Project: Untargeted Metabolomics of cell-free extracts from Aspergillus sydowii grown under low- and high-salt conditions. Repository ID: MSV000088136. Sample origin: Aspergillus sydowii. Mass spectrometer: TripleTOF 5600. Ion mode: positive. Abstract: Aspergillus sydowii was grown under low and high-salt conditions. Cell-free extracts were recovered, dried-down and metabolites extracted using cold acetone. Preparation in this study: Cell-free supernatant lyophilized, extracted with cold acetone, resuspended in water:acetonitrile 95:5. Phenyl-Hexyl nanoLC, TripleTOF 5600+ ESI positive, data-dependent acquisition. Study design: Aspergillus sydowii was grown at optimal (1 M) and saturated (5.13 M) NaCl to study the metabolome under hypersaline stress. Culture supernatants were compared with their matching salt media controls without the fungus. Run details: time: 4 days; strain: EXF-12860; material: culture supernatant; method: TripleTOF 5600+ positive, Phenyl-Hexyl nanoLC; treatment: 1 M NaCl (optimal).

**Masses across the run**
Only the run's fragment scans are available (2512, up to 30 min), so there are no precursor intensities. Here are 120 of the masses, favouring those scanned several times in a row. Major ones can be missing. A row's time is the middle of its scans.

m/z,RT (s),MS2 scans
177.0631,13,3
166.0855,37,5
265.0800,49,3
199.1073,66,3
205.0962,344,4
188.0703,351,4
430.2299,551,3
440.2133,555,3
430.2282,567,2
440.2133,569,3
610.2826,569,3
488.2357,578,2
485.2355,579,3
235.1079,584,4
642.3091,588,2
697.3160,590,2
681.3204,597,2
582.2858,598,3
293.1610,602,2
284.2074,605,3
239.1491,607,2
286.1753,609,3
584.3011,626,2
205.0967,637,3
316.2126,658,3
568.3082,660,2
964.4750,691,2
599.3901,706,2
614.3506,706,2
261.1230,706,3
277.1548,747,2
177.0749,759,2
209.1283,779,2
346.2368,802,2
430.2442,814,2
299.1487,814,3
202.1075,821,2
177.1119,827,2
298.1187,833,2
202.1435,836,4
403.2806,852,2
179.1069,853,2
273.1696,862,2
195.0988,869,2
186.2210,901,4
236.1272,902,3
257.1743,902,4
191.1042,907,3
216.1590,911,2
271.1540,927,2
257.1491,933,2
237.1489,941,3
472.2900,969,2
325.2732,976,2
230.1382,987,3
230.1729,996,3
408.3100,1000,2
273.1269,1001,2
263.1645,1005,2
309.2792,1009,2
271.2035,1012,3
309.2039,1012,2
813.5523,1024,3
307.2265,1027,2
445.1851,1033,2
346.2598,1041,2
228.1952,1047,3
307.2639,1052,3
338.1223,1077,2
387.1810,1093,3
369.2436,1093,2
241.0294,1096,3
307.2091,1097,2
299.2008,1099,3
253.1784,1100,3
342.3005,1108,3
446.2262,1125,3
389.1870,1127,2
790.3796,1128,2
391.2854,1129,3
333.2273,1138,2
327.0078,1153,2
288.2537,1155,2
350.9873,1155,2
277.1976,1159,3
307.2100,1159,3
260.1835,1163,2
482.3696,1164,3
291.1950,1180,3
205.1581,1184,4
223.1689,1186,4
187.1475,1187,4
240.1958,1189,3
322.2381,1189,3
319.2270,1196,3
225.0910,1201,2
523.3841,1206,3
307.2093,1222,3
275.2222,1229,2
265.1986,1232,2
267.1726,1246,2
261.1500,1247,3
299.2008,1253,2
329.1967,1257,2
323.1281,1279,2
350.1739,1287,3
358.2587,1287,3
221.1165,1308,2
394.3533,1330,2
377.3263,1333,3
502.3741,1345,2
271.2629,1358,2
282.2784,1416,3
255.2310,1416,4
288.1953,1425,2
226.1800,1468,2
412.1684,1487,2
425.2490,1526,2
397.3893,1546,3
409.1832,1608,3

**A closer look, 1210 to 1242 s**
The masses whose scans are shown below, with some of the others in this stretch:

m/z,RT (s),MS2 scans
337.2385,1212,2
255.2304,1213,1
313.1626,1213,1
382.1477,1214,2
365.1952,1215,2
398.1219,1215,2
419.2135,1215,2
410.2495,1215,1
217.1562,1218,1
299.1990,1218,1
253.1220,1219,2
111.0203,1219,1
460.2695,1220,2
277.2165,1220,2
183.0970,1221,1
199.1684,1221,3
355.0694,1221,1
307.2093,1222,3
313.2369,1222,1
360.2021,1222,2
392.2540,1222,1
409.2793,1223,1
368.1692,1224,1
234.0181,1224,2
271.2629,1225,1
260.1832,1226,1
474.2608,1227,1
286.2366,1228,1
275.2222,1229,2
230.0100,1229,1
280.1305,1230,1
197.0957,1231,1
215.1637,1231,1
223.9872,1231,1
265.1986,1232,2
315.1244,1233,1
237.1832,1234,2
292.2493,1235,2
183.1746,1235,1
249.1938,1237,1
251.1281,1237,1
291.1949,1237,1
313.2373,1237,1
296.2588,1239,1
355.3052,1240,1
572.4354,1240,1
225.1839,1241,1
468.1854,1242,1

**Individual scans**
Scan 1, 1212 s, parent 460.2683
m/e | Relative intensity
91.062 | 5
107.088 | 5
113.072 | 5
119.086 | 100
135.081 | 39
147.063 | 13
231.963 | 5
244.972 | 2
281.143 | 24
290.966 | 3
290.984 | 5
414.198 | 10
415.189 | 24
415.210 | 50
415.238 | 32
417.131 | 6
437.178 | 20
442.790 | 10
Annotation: Tentative composition C26H38NO6+.
Annotated peaks:
119.086 C9H11+
135.081 C9H11O+
415.210 C24H31O6+

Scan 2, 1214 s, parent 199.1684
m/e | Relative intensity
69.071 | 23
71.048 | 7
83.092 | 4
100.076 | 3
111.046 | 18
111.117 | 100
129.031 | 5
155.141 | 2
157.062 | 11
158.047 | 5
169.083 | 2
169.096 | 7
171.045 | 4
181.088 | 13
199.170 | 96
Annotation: The ion is C12H23O2+. This scan alone may not settle the call.
Annotated peaks:
69.071 C5H9+
71.048 C4H7O+
111.117 C8H15+
199.170 precursor

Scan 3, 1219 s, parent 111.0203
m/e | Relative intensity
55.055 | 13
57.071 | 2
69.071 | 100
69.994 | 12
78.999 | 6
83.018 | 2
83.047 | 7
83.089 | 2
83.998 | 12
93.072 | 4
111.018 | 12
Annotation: No confident match or formula.

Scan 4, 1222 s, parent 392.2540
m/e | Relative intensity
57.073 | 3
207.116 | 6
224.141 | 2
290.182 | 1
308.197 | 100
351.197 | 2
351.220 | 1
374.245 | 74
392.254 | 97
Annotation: C21H34N3O4+; most likely C21H33N3O4 as [M+H]+. No structure assigned. Likely class: Benzene and substituted derivatives. This scan alone may not settle the call.
Structure candidates for C21H33N3O4 [M+H]+, most likely first:
CC(C)(C)C(=O)Nc1cc(NC(=O)C(C)(C)C)c(O)c(NC(=O)C(C)(C)C)c1 (in silico) (4%)
CC(C)CC(=O)Nc1cc(NC(=O)CC(C)C)c(O)c(NC(=O)CC(C)C)c1 (in silico) (3%)
CCCCC(=O)Nc1cc(NC(=O)CCCC)c(O)c(NC(=O)CCCC)c1 (in silico) (3%)
other (90%)
Annotated peaks:
207.116 C16H15+
308.197 C16H26N3O3+
374.245 C21H32N3O3+
392.254 precursor

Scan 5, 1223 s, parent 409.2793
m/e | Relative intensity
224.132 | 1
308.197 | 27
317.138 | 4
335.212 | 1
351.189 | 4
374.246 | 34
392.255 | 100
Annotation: Elutes with scan 4, and together they fit one molecule, C21H33N3O4, as [M+H]+ there and [M+NH4]+ here. That would make the ion C21H37N4O4+.
Structure candidates for C21H33N3O4 [M+NH4]+, most likely first:
CC(C)(C)C(=O)Nc1cc(NC(=O)C(C)(C)C)c(O)c(NC(=O)C(C)(C)C)c1 (in silico) (17%)
other (83%)
Annotated peaks:
308.197 C16H26N3O3+
374.246 C21H32N3O3+
392.255 C21H34N3O4+

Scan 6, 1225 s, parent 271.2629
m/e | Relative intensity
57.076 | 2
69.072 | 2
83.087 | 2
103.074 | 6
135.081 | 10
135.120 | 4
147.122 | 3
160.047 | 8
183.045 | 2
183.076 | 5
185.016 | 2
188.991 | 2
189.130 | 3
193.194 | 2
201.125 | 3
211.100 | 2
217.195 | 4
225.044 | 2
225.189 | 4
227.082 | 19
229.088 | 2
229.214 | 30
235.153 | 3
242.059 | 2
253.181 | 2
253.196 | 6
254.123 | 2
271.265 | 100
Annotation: Tentative composition C17H35O2+.

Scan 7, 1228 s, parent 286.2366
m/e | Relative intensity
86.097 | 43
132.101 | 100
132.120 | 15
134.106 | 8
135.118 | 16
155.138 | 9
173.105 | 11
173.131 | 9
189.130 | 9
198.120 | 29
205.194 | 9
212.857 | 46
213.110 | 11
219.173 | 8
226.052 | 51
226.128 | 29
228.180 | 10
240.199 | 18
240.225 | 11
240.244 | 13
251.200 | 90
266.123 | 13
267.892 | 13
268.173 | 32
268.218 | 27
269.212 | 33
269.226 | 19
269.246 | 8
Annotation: Precursor loses NH3 to 269.212, H2O + NH3 to 251.200. Small ions: 86.097 C5H12N+. Possible markers: 86.097 (leucine or isoleucine immonium).

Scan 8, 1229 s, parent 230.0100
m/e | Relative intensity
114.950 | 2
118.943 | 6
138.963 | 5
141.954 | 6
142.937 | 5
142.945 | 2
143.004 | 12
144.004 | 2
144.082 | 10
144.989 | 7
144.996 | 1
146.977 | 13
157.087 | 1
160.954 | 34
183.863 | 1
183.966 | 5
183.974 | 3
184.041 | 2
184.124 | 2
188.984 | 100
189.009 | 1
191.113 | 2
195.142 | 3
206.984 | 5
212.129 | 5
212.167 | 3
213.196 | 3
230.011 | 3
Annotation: Reads as inorganic or metal-containing ion.

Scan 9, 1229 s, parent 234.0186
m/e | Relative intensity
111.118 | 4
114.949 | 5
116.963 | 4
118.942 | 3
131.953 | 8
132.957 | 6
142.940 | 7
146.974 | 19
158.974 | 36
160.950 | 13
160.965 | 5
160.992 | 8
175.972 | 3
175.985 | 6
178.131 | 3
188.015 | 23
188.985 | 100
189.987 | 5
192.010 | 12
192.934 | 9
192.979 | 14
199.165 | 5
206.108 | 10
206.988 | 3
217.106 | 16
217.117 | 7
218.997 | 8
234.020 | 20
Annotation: Reads as inorganic or metal-containing ion.

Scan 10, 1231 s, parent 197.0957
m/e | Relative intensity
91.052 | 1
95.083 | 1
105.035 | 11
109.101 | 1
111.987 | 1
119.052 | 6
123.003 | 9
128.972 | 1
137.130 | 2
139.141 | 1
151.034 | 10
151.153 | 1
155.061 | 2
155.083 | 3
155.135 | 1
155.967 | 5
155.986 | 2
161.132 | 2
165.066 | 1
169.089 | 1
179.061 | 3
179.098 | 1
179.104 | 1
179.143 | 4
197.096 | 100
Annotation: C14H13O+; most likely C14H12O as [M+H]+. No structure assigned.

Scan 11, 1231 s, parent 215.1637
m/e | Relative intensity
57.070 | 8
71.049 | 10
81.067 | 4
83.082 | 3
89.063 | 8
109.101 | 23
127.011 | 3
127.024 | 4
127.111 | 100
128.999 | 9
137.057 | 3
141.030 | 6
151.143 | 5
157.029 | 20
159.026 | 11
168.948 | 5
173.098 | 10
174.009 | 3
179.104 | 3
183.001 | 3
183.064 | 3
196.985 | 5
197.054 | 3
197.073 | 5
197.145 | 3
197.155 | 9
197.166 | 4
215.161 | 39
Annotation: Formula candidates: C12H23O3+, score 0.63. Top candidate: [M+H]+ of C12H22O3. If C12H23O3+: assigned ions: 197.155 C12H21O2+, 127.111 C8H15O+, 109.101 C8H13+, 71.049 C4H7O+, 57.070 C4H9+.

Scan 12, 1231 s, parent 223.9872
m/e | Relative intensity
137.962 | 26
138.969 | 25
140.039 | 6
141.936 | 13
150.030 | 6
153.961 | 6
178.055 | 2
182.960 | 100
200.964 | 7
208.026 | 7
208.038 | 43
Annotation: Reads as inorganic or metal-containing ion. This scan alone may not settle the call.

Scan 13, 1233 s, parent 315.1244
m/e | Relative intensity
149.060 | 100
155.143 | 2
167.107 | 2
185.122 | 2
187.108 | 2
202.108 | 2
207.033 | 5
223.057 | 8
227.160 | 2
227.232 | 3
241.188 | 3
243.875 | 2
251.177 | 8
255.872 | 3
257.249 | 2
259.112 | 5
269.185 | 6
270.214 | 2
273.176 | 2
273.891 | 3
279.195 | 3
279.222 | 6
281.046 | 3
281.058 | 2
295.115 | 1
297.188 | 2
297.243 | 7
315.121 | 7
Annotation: [M+H]+ of C18H18O5, probably Diethylene glycol dibenzoate, O=C(OCCOCCOC(=O)c1ccccc1)c1ccccc1. This scan alone may not settle the call.
Structure candidates for C18H18O5 [M+H]+, most likely first:
Diethylene glycol dibenzoate, O=C(OCCOCCOC(=O)c1ccccc1)c1ccccc1 (77%)
other (23%)
Annotated peaks:
149.060 C9H9O2+
315.121 precursor

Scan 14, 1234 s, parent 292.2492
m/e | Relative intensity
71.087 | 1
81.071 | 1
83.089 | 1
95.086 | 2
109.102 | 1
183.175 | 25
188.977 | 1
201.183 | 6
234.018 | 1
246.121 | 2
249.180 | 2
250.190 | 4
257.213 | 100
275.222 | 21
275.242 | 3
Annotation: Probably MG 12:0, C15H30O4, as [M+NH4]+.
Annotated peaks:
183.175 C12H23O+
257.213 C15H29O3+
275.222 C15H31O4+

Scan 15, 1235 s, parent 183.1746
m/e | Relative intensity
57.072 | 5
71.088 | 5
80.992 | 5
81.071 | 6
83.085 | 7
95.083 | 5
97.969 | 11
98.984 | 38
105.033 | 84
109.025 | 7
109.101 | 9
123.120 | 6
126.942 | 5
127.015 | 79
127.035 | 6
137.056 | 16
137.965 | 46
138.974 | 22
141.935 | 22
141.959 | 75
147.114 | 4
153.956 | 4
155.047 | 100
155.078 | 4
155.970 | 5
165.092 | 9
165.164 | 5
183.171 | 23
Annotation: Tentative composition C12H23O+. This spectrum alone may not be enough to confirm it.

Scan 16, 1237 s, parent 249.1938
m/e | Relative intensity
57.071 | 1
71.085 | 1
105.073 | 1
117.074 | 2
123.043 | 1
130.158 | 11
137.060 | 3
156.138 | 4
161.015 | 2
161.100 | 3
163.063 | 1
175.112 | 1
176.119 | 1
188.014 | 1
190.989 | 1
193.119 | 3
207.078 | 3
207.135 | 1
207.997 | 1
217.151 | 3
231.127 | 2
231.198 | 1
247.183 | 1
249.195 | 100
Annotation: Formula candidates: C15H25N2O+, score 0.08. Small ions: 130.158 C8H20N+, 71.085 C5H11+, 57.071 C4H9+.

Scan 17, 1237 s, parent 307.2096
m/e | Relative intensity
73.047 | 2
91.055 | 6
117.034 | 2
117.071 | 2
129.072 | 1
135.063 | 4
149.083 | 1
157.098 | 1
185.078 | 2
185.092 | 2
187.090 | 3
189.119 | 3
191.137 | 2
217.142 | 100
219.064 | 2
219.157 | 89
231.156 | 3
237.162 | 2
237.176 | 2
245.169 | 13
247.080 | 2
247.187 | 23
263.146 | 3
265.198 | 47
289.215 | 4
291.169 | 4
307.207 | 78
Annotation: Precursor loses C2H2O to 265.198. Small ions: 91.055 C7H7+.

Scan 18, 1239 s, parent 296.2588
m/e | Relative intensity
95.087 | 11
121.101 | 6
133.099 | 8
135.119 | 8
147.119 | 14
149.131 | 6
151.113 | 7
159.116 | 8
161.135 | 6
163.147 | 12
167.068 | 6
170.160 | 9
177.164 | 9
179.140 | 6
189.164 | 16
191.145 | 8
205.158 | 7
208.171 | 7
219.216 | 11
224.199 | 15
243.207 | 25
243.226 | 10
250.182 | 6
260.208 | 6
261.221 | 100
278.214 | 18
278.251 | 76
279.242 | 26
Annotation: Formula candidates: C18H34NO2+, score 0.92. Top candidate: [M+H]+ of C18H33NO2. If C18H34NO2+: assigned ions: 278.251 C18H32NO+, 261.221 C18H29O+, 208.171 C13H22NO+, 177.164 C13H21+, 159.116 C12H15+, 151.113 C10H15O+, 149.131 C11H17+, 135.119 C10H15+, 121.101 C9H13+, 95.087 C7H11+. Precursor loses H2O to 278.251, H2O + NH3 to 261.221.

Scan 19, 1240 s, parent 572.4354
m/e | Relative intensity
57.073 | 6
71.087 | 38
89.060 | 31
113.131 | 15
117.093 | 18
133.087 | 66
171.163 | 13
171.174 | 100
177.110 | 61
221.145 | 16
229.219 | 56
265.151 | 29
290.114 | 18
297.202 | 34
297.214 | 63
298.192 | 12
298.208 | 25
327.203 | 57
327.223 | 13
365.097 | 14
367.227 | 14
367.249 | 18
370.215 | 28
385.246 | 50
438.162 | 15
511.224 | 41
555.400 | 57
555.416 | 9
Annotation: Small ions: 89.060 C4H9O2+, 71.087 C5H11+. Possible markers: 89.060 (polyethylene glycol unit).

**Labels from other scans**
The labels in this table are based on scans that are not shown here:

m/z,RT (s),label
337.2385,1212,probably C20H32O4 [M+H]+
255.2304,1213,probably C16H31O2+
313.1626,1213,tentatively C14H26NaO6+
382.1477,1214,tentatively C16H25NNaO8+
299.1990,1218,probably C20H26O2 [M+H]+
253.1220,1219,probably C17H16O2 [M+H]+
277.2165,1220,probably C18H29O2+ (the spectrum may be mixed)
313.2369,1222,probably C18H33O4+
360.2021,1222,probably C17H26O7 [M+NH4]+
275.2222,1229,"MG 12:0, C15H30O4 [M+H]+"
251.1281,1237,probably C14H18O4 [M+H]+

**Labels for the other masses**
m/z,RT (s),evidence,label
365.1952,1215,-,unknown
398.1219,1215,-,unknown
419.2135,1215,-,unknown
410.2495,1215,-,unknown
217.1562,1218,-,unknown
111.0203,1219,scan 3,unknown
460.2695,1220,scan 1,tentatively C26H38NO6+
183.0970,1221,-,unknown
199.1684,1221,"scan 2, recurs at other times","probably C12H23O2+ (perhaps background, or a peak's tail)"
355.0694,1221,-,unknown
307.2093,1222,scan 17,unknown
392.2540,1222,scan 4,probably C21H33N3O4 [M+H]+
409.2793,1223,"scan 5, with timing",probably [M+NH4]+ of the molecule that gives 392.2540 (C21H33N3O4)
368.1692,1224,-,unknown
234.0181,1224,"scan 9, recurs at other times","probably an inorganic or metal-containing ion (perhaps background, or a peak's tail)"
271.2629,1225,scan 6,tentatively C17H35O2+
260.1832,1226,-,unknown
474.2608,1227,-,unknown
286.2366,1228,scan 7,unknown
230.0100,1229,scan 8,probably an inorganic or metal-containing ion
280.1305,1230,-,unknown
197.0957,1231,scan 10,probably C14H12O [M+H]+
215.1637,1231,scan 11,unknown
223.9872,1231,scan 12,probably an inorganic or metal-containing ion
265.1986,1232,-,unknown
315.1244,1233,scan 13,"likely Diethylene glycol dibenzoate, C18H18O5 [M+H]+, usually a lab contaminant"
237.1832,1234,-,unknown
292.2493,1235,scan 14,"likely MG 12:0, C15H30O4 [M+NH4]+"
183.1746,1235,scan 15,tentatively C12H23O+
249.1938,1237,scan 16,unknown
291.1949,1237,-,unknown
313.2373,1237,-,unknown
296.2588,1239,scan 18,unknown
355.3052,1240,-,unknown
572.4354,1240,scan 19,unknown
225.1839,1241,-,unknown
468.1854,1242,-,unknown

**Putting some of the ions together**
- At 1222 s, 2 masses probably come from one molecule, C21H33N3O4: 392.2540 [M+H]+ and 409.2793 [M+NH4]+.